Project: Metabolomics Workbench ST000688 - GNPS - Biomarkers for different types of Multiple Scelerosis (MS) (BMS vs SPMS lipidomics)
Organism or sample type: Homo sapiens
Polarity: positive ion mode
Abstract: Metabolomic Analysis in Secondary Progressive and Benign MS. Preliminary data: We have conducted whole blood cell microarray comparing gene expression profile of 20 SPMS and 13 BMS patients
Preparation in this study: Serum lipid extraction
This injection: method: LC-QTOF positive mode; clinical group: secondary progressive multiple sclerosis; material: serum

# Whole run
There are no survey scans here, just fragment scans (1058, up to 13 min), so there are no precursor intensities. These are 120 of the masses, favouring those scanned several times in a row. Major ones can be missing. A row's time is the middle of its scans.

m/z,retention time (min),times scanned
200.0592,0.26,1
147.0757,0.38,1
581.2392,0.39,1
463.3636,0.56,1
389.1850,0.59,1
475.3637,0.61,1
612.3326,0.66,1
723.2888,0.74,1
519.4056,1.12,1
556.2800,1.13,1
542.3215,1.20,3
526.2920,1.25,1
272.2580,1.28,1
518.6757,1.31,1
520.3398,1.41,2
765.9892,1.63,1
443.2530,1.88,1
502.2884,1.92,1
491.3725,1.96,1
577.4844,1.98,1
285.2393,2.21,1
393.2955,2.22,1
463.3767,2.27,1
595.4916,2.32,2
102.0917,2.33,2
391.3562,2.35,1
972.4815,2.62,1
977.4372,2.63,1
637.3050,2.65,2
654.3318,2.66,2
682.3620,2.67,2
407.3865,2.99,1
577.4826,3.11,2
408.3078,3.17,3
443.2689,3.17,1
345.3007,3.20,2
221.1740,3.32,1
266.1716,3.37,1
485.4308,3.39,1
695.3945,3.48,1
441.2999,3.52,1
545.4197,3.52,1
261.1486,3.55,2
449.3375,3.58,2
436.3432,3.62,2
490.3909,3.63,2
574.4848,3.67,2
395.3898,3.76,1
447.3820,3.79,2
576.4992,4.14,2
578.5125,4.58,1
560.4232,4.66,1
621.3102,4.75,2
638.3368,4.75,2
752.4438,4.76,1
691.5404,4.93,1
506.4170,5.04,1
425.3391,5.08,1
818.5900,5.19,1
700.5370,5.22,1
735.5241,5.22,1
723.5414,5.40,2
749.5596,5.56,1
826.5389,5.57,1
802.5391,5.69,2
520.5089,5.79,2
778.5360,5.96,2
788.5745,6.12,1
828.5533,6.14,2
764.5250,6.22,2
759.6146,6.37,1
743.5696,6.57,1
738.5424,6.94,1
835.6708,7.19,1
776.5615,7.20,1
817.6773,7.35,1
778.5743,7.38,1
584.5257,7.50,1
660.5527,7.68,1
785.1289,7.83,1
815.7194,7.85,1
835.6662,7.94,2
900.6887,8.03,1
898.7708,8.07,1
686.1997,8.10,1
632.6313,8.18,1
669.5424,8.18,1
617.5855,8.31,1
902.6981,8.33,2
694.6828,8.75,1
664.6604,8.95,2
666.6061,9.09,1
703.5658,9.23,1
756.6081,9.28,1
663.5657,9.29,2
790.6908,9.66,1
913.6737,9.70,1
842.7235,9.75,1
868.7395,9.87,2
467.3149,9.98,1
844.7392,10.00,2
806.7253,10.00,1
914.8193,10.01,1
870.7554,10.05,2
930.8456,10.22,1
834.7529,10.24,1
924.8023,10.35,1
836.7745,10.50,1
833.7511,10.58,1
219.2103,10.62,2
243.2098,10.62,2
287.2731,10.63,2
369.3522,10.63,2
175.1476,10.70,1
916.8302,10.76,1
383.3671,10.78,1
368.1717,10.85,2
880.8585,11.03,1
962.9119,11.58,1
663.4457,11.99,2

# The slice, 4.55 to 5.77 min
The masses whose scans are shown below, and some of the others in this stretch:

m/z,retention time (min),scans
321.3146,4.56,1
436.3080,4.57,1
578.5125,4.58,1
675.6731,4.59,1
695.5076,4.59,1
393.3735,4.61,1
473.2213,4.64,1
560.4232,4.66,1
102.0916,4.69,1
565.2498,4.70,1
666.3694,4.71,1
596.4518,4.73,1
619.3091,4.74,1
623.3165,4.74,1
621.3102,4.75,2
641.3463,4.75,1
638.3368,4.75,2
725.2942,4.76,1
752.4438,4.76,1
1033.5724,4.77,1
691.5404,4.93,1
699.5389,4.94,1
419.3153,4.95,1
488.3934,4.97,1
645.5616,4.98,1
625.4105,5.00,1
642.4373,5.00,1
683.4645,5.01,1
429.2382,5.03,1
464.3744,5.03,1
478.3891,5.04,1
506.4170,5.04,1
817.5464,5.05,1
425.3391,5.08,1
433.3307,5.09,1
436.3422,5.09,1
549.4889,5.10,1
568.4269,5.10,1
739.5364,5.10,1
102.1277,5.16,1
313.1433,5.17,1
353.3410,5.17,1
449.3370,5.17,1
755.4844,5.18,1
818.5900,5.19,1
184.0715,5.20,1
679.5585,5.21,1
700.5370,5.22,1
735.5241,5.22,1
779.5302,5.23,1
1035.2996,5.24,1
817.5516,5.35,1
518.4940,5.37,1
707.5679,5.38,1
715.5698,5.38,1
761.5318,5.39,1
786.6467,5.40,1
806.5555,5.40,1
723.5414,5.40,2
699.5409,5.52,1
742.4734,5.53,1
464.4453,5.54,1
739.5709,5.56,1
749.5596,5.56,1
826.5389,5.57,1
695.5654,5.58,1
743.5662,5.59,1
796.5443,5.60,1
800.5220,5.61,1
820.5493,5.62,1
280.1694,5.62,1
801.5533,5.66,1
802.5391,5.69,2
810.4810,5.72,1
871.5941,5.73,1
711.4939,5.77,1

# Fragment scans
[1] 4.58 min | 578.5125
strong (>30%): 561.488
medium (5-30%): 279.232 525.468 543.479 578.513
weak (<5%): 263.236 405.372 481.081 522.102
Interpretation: Ion C36H68NO4+, likely [M+NH4]+ of C36H64O4; structure open. Likely class: Fatty Acyls.
Peaks: m/z 578.513 C36H68NO4+ (precursor) | m/z 561.488 C36H65O4+ loss of NH3 | m/z 543.479 C36H63O3+ loss of H2O + NH3 | m/z 525.468 C36H61O2+ loss of 2 H2O + NH3 | m/z 279.232 C18H31O2+ | m/z 263.236 C18H31O+

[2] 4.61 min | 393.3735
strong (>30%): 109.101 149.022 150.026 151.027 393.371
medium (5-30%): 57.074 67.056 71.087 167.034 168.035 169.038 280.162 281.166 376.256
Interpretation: Composition C26H49O2+; not identified further. Another ion of the same compound would help confirm this.

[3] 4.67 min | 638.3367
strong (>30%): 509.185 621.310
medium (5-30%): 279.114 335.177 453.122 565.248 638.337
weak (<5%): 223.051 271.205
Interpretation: Tentative composition C33H54NO7P2+.
Peaks: m/z 638.337 C33H54NO7P2+ (precursor) | m/z 621.310 C33H51O7P2+ loss of NH3 | m/z 565.248 C29H43O7P2+ loss of C4H11N | m/z 509.185 C25H35O7P2+ | m/z 453.122 C21H27O7P2+ | m/z 271.205 C19H27O+ | m/z 223.051 C11H12O3P+
Structure candidates for C33H50O7P2 [M+NH4]+, most likely first: CC(C)(C)c1ccc(OP2OCC3(CO2)COP(=O)(Oc2ccc(C(C)(C)C)cc2C(C)(C)C)OC3)c(C(C)(C)C)c1, p=0.39 | something else, p=0.61

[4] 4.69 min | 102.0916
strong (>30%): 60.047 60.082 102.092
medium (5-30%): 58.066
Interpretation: Tentative composition C5H12NO+.

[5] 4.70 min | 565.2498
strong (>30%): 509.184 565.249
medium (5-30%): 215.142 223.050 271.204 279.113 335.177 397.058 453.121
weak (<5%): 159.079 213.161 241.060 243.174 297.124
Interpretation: Tentative composition C29H43O7P2+.
Peaks: m/z 565.249 C29H43O7P2+ (precursor) | m/z 509.184 C25H35O7P2+ loss of C4H8 | m/z 453.121 C21H27O7P2+ | m/z 397.058 C17H19O7P2+ | m/z 297.124 C15H22O4P+ | m/z 271.204 C19H27O+ | m/z 243.174 C17H23O+ | m/z 215.142 C15H19O+

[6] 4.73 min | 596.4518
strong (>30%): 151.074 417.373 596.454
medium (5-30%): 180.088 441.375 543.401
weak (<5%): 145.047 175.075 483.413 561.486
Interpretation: Ion C34H62NO7+, likely [M+NH4]+ of C34H58O7; structure open. Likely class: Prenol lipids.
Peaks: m/z 596.454 C34H62NO7+ (precursor) | m/z 543.401 C34H55O5+ loss of 2 H2O + NH3 | m/z 417.373 C28H49O2+ | m/z 175.075 C11H11O2+ | m/z 151.074 C9H11O2+
Structure candidates for C34H58O7 [M+NH4]+, most likely first: Cc1c(OC2OC(CO)C(O)C(O)C2O)cc2c(c1C)OC(C)(CCCC(C)CCCC(C)CCCC(C)C)CC2 (in silico), p=0.08 | Cc1c(C)c2c(c(C3OC(CO)C(O)C(O)C3O)c1O)CCC(C)(CCCC(C)CCCC(C)CCCC(C)C)O2, p=0.05 | something else, p=0.87

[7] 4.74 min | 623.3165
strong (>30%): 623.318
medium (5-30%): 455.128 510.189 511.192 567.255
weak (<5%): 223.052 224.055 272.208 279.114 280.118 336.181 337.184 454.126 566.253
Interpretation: Tentative composition C33H51O7P2+. What was isolated is the M+2 isotope of that ion.

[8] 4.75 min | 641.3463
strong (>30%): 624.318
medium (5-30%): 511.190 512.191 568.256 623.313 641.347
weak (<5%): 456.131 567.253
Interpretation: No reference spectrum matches. No confident formula. Losses from the precursor: NH3 to 624.318.

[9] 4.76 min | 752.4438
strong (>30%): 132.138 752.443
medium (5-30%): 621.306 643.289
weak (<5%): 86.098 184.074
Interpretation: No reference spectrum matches. Tentative formulas, best first: C36H66NO15+, score 0.25. Low-mass fragments fit 132.138 C7H18NO+.

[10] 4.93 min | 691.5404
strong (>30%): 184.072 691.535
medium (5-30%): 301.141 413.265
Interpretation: Probably SM 32:1;O3, C37H75N2O7P, as [M+H]+. This scan alone may not settle the call.
Peaks: m/z 691.535 C37H76N2O7P+ (precursor) | m/z 413.265 C19H42O7P+ | m/z 184.072 C5H15NO4P+

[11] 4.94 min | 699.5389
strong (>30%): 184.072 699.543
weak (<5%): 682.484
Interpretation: Ion C39H76N2O6P+, likely [M+H]+ of C39H75N2O6P; structure open. Likely class: Sphingolipids.
Peaks: m/z 699.543 C39H76N2O6P+ (precursor) | m/z 184.072 C5H15NO4P+

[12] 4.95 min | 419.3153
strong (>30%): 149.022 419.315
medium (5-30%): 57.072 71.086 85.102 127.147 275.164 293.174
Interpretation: Likely Diisononyl phthalate, CC(C)CCCCCCOC(=O)c1ccccc1C(=O)OCCCCCCC(C)C or a close isomer (C26H42O4, [M+H]+). Likely class: Benzene and substituted derivatives.
Peaks: m/z 419.315 C26H43O4+ (precursor) | m/z 293.174 C17H25O4+ | m/z 275.164 C17H23O3+ | m/z 149.022 C8H5O3+ | m/z 127.147 C9H19+ | m/z 85.102 C6H13+ | m/z 71.086 C5H11+

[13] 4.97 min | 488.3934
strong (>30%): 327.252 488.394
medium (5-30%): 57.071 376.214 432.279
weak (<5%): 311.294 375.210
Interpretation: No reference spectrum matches. Tentative formulas, best first: C27H54NO6+, score 0.51. If C27H54NO6+: fragment formulas: 327.252 C19H35O4+, 311.294 C20H39O2+.

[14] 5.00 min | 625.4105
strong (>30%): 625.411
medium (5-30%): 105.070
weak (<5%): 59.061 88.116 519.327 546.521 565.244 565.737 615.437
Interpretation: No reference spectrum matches. No confident formula. Low-mass fragments fit 105.070 C8H9+, 59.061 C2H7N2+.

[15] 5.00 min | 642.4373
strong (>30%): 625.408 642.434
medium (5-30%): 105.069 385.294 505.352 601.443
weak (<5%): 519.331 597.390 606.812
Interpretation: Tentative composition C38H60NO7+.
Peaks: m/z 642.434 C38H60NO7+ (precursor) | m/z 625.408 C38H57O7+ loss of NH3 | m/z 505.352 C30H49O6+ | m/z 385.294 C22H41O5+ | m/z 105.069 C8H9+
Structure candidates for C38H56O7 [M+NH4]+, most likely first: CCCCCCCCCCCCCCCC(=O)OCC(O)C1OC(c2ccc(C)cc2)OC2COC(c3ccc(C)cc3)OC21 (in silico), p=0.10 | something else, p=0.90

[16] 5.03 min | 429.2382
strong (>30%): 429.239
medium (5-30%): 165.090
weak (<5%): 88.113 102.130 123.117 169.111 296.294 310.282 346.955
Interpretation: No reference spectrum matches. No confident formula. Low-mass fragments fit 123.117 C9H15+, 88.113 C5H14N+.

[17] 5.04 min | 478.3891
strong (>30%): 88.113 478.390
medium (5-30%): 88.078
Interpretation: Tentative composition C29H52NO4+. Likely class: Steroids and steroid derivatives.
Peaks: m/z 478.390 C29H52NO4+ (precursor) | m/z 88.113 C5H14N+

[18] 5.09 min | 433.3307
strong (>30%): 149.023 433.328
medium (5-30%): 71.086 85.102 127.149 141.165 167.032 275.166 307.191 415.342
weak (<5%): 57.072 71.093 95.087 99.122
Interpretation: Tentative composition C27H45O4+. This spectrum alone may not be enough to confirm it.
Peaks: m/z 433.328 C27H45O4+ (precursor) | m/z 307.191 C18H27O4+ | m/z 149.023 C8H5O3+ | m/z 127.149 C9H19+ | m/z 71.086 C5H11+

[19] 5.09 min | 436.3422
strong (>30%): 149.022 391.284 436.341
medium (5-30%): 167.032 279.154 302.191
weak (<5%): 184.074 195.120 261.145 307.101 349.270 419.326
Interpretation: Tentative composition C26H46NO4+. Likely class: Benzene and substituted derivatives. This scan alone may not settle the call.
Peaks: m/z 436.341 C26H46NO4+ (precursor) | m/z 391.284 C24H39O4+ loss of C2H7N | m/z 149.022 C8H5O3+

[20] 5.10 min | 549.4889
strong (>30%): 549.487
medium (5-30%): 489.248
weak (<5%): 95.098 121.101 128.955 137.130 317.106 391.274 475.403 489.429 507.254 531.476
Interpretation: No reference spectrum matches. No confident formula. Losses from the precursor: H2O to 531.476. Low-mass fragments fit 121.101 C9H13+.

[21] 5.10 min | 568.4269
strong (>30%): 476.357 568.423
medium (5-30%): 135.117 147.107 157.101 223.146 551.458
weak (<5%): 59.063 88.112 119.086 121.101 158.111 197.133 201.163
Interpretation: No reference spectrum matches. No confident formula. Low-mass fragments fit 157.101 C12H13+, 135.117 C10H15+, 121.101 C9H13+, 119.086 C9H11+, 88.112 C5H14N+.

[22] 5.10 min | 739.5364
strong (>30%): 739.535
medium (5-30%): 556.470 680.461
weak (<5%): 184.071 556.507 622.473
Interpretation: Probably SM 34:2;O3, C39H77N2O7P, as [M+Na]+.
Peaks: m/z 739.535 C39H77N2NaO7P+ (precursor) | m/z 680.461 C36H68NNaO7P+ loss of C3H9N

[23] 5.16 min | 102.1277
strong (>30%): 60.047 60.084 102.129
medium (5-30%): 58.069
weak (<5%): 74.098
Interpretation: Tentative composition C6H16N+.

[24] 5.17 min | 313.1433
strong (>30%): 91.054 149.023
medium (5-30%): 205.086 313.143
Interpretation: Tentatively Benzyl butyl phthalate, CCCCOC(=O)c1ccccc1C(=O)OCc1ccccc1 or a related isomer (C19H20O4, [M+H]+). Likely class: Benzene and substituted derivatives.
Peaks: m/z 313.143 C19H21O4+ (precursor) | m/z 205.086 C12H13O3+ | m/z 149.023 C8H5O3+ | m/z 91.054 C7H7+

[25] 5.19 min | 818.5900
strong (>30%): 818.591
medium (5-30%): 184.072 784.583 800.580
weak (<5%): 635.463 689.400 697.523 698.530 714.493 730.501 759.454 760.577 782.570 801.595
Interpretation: A weak lead: PC 36:2;O2, C44H84NO10P, [M+H]+.
Peaks: m/z 818.591 C44H85NO10P+ (precursor) | m/z 800.580 C44H83NO9P+ loss of H2O | m/z 782.570 C44H81NO8P+ loss of 2 H2O | m/z 730.501 C39H73NO9P+ loss of C5H12O | m/z 635.463 C34H68O8P+ | m/z 184.072 C5H15NO4P+

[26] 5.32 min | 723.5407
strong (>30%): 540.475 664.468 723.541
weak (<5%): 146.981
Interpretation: A weak lead: SM 34:2;O2, C39H77N2O6P, [M+Na]+.
Peaks: m/z 723.541 C39H77N2NaO6P+ (precursor) | m/z 664.468 C36H68NNaO6P+ loss of C3H9N

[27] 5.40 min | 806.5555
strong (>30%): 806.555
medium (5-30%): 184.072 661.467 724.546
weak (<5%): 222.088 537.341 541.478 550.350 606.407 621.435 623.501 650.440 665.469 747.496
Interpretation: Tentative composition C42H81NO11P+.
Peaks: m/z 806.555 C42H81NO11P+ (precursor) | m/z 724.546 C38H79NO9P+ loss of C4H2O2 | m/z 650.440 C33H65NO9P+ | m/z 550.350 C27H53NO8P+ | m/z 541.478 C33H65O5+ | m/z 222.088 C8H17NO4P+ | m/z 184.072 C5H15NO4P+

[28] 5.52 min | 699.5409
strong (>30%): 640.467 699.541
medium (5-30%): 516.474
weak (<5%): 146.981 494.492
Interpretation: Ion C37H77N2NaO6P+, likely [M+Na]+ of C37H77N2O6P; structure open.
Peaks: m/z 699.541 C37H77N2NaO6P+ (precursor) | m/z 640.467 C34H68NNaO6P+ loss of C3H9N | m/z 494.492 C32H64NO2+ | m/z 146.981 C2H5NaO4P+

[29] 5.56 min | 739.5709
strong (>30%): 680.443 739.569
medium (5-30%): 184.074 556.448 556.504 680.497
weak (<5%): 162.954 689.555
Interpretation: Composition C40H81N2NaO6P+; not identified further. Likely class: Sphingolipids.
Peaks: m/z 739.569 C40H81N2NaO6P+ (precursor) | m/z 680.497 C37H72NNaO6P+ loss of C3H9N

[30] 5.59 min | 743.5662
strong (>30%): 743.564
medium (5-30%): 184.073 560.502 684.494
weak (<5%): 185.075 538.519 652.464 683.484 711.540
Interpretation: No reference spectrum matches. No confident formula. Losses from the precursor: CH4O to 711.540, C3H9N to 684.494.

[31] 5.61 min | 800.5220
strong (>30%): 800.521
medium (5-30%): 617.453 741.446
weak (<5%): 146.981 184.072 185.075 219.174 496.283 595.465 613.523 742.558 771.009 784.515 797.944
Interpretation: A weak lead: PC 36:6, C44H76NO8P, [M+Na]+.
Peaks: m/z 800.521 C44H76NNaO8P+ (precursor) | m/z 741.446 C41H67NaO8P+ loss of C3H9N | m/z 219.174 C15H23O+ | m/z 146.981 C2H5NaO4P+

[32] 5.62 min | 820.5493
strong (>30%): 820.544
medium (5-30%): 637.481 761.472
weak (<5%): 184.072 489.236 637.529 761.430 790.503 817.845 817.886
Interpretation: Ion C44H80NNaO9P+, likely [M+Na]+ of C44H80NO9P; structure open. This scan alone may not settle the call.
Peaks: m/z 820.544 C44H80NNaO9P+ (precursor) | m/z 761.472 C41H71NaO9P+ loss of C3H9N | m/z 489.236 C25H39NaO6P+

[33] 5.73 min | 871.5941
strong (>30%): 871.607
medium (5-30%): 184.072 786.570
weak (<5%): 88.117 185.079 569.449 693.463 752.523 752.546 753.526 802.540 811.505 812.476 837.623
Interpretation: Tentative composition C50H84N2O8P+. Another ion of the same compound would help confirm this.

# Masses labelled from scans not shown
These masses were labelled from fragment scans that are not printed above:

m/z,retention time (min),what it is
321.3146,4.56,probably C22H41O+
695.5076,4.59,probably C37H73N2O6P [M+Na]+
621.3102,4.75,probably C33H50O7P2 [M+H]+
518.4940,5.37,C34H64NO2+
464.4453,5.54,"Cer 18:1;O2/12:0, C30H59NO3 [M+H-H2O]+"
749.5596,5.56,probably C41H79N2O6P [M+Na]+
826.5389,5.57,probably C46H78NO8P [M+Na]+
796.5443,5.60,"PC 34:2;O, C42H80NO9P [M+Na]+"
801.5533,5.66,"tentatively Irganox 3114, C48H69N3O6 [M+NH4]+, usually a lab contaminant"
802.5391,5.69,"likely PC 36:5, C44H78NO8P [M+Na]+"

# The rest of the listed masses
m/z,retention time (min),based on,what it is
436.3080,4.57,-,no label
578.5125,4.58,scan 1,probably C36H64O4 [M+NH4]+
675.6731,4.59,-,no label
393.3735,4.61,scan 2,probably C26H49O2+
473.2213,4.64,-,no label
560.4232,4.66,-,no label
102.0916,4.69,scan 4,tentatively C5H12NO+
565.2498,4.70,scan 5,tentatively C29H43O7P2+
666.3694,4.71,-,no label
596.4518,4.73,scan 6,probably C34H58O7 [M+NH4]+
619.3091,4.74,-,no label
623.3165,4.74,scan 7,perhaps an isotope peak of C33H51O7P2+
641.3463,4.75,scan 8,no label
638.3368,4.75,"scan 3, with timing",probably [M+NH4]+ of the molecule that gives 621.3102 (C33H50O7P2)
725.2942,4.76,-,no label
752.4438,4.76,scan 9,no label
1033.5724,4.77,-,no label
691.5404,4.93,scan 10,"likely SM 32:1;O3, C37H75N2O7P [M+H]+"
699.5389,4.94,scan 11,probably C39H75N2O6P [M+H]+
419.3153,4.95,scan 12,"likely Diisononyl phthalate or an isomer, C26H42O4 [M+H]+, usually a lab contaminant"
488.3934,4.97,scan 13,no label
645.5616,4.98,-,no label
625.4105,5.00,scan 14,no label
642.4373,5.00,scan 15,tentatively C38H60NO7+
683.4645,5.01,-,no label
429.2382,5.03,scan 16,no label
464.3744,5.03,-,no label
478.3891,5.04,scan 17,tentatively C29H52NO4+
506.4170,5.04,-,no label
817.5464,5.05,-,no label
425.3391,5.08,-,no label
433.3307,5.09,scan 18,tentatively C27H45O4+
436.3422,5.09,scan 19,tentatively C26H46NO4+
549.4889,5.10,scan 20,no label
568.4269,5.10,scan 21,no label
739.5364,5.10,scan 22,"likely SM 34:2;O3, C39H77N2O7P [M+Na]+"
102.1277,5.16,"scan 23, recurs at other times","tentatively C6H16N+ (perhaps background, or a peak's tail)"
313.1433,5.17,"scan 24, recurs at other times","tentatively Benzyl butyl phthalate or an isomer, C19H20O4 [M+H]+, usually a lab contaminant (perhaps background, or a peak's tail)"
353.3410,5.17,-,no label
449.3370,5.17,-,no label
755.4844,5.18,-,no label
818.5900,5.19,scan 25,"tentatively PC 36:2;O2, C44H84NO10P [M+H]+"
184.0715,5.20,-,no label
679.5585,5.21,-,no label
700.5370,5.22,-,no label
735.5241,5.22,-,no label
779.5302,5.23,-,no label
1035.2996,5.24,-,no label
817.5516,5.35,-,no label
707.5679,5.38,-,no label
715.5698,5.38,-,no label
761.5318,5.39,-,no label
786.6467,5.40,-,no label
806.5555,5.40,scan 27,tentatively C42H81NO11P+
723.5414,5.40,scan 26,"tentatively SM 34:2;O2, C39H77N2O6P [M+Na]+"
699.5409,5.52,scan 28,probably C37H77N2O6P [M+Na]+
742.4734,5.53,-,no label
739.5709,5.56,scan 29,C40H81N2NaO6P+
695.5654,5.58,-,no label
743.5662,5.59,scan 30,no label
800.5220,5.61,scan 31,"tentatively PC 36:6, C44H76NO8P [M+Na]+"
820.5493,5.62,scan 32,probably C44H80NO9P [M+Na]+
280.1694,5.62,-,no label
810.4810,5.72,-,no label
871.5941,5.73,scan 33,tentatively C50H84N2O8P+
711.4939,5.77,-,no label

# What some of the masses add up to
- At 4.75 min, 2 masses probably come from one molecule, C33H50O7P2: 621.3102 [M+H]+ and 638.3368 [M+NH4]+.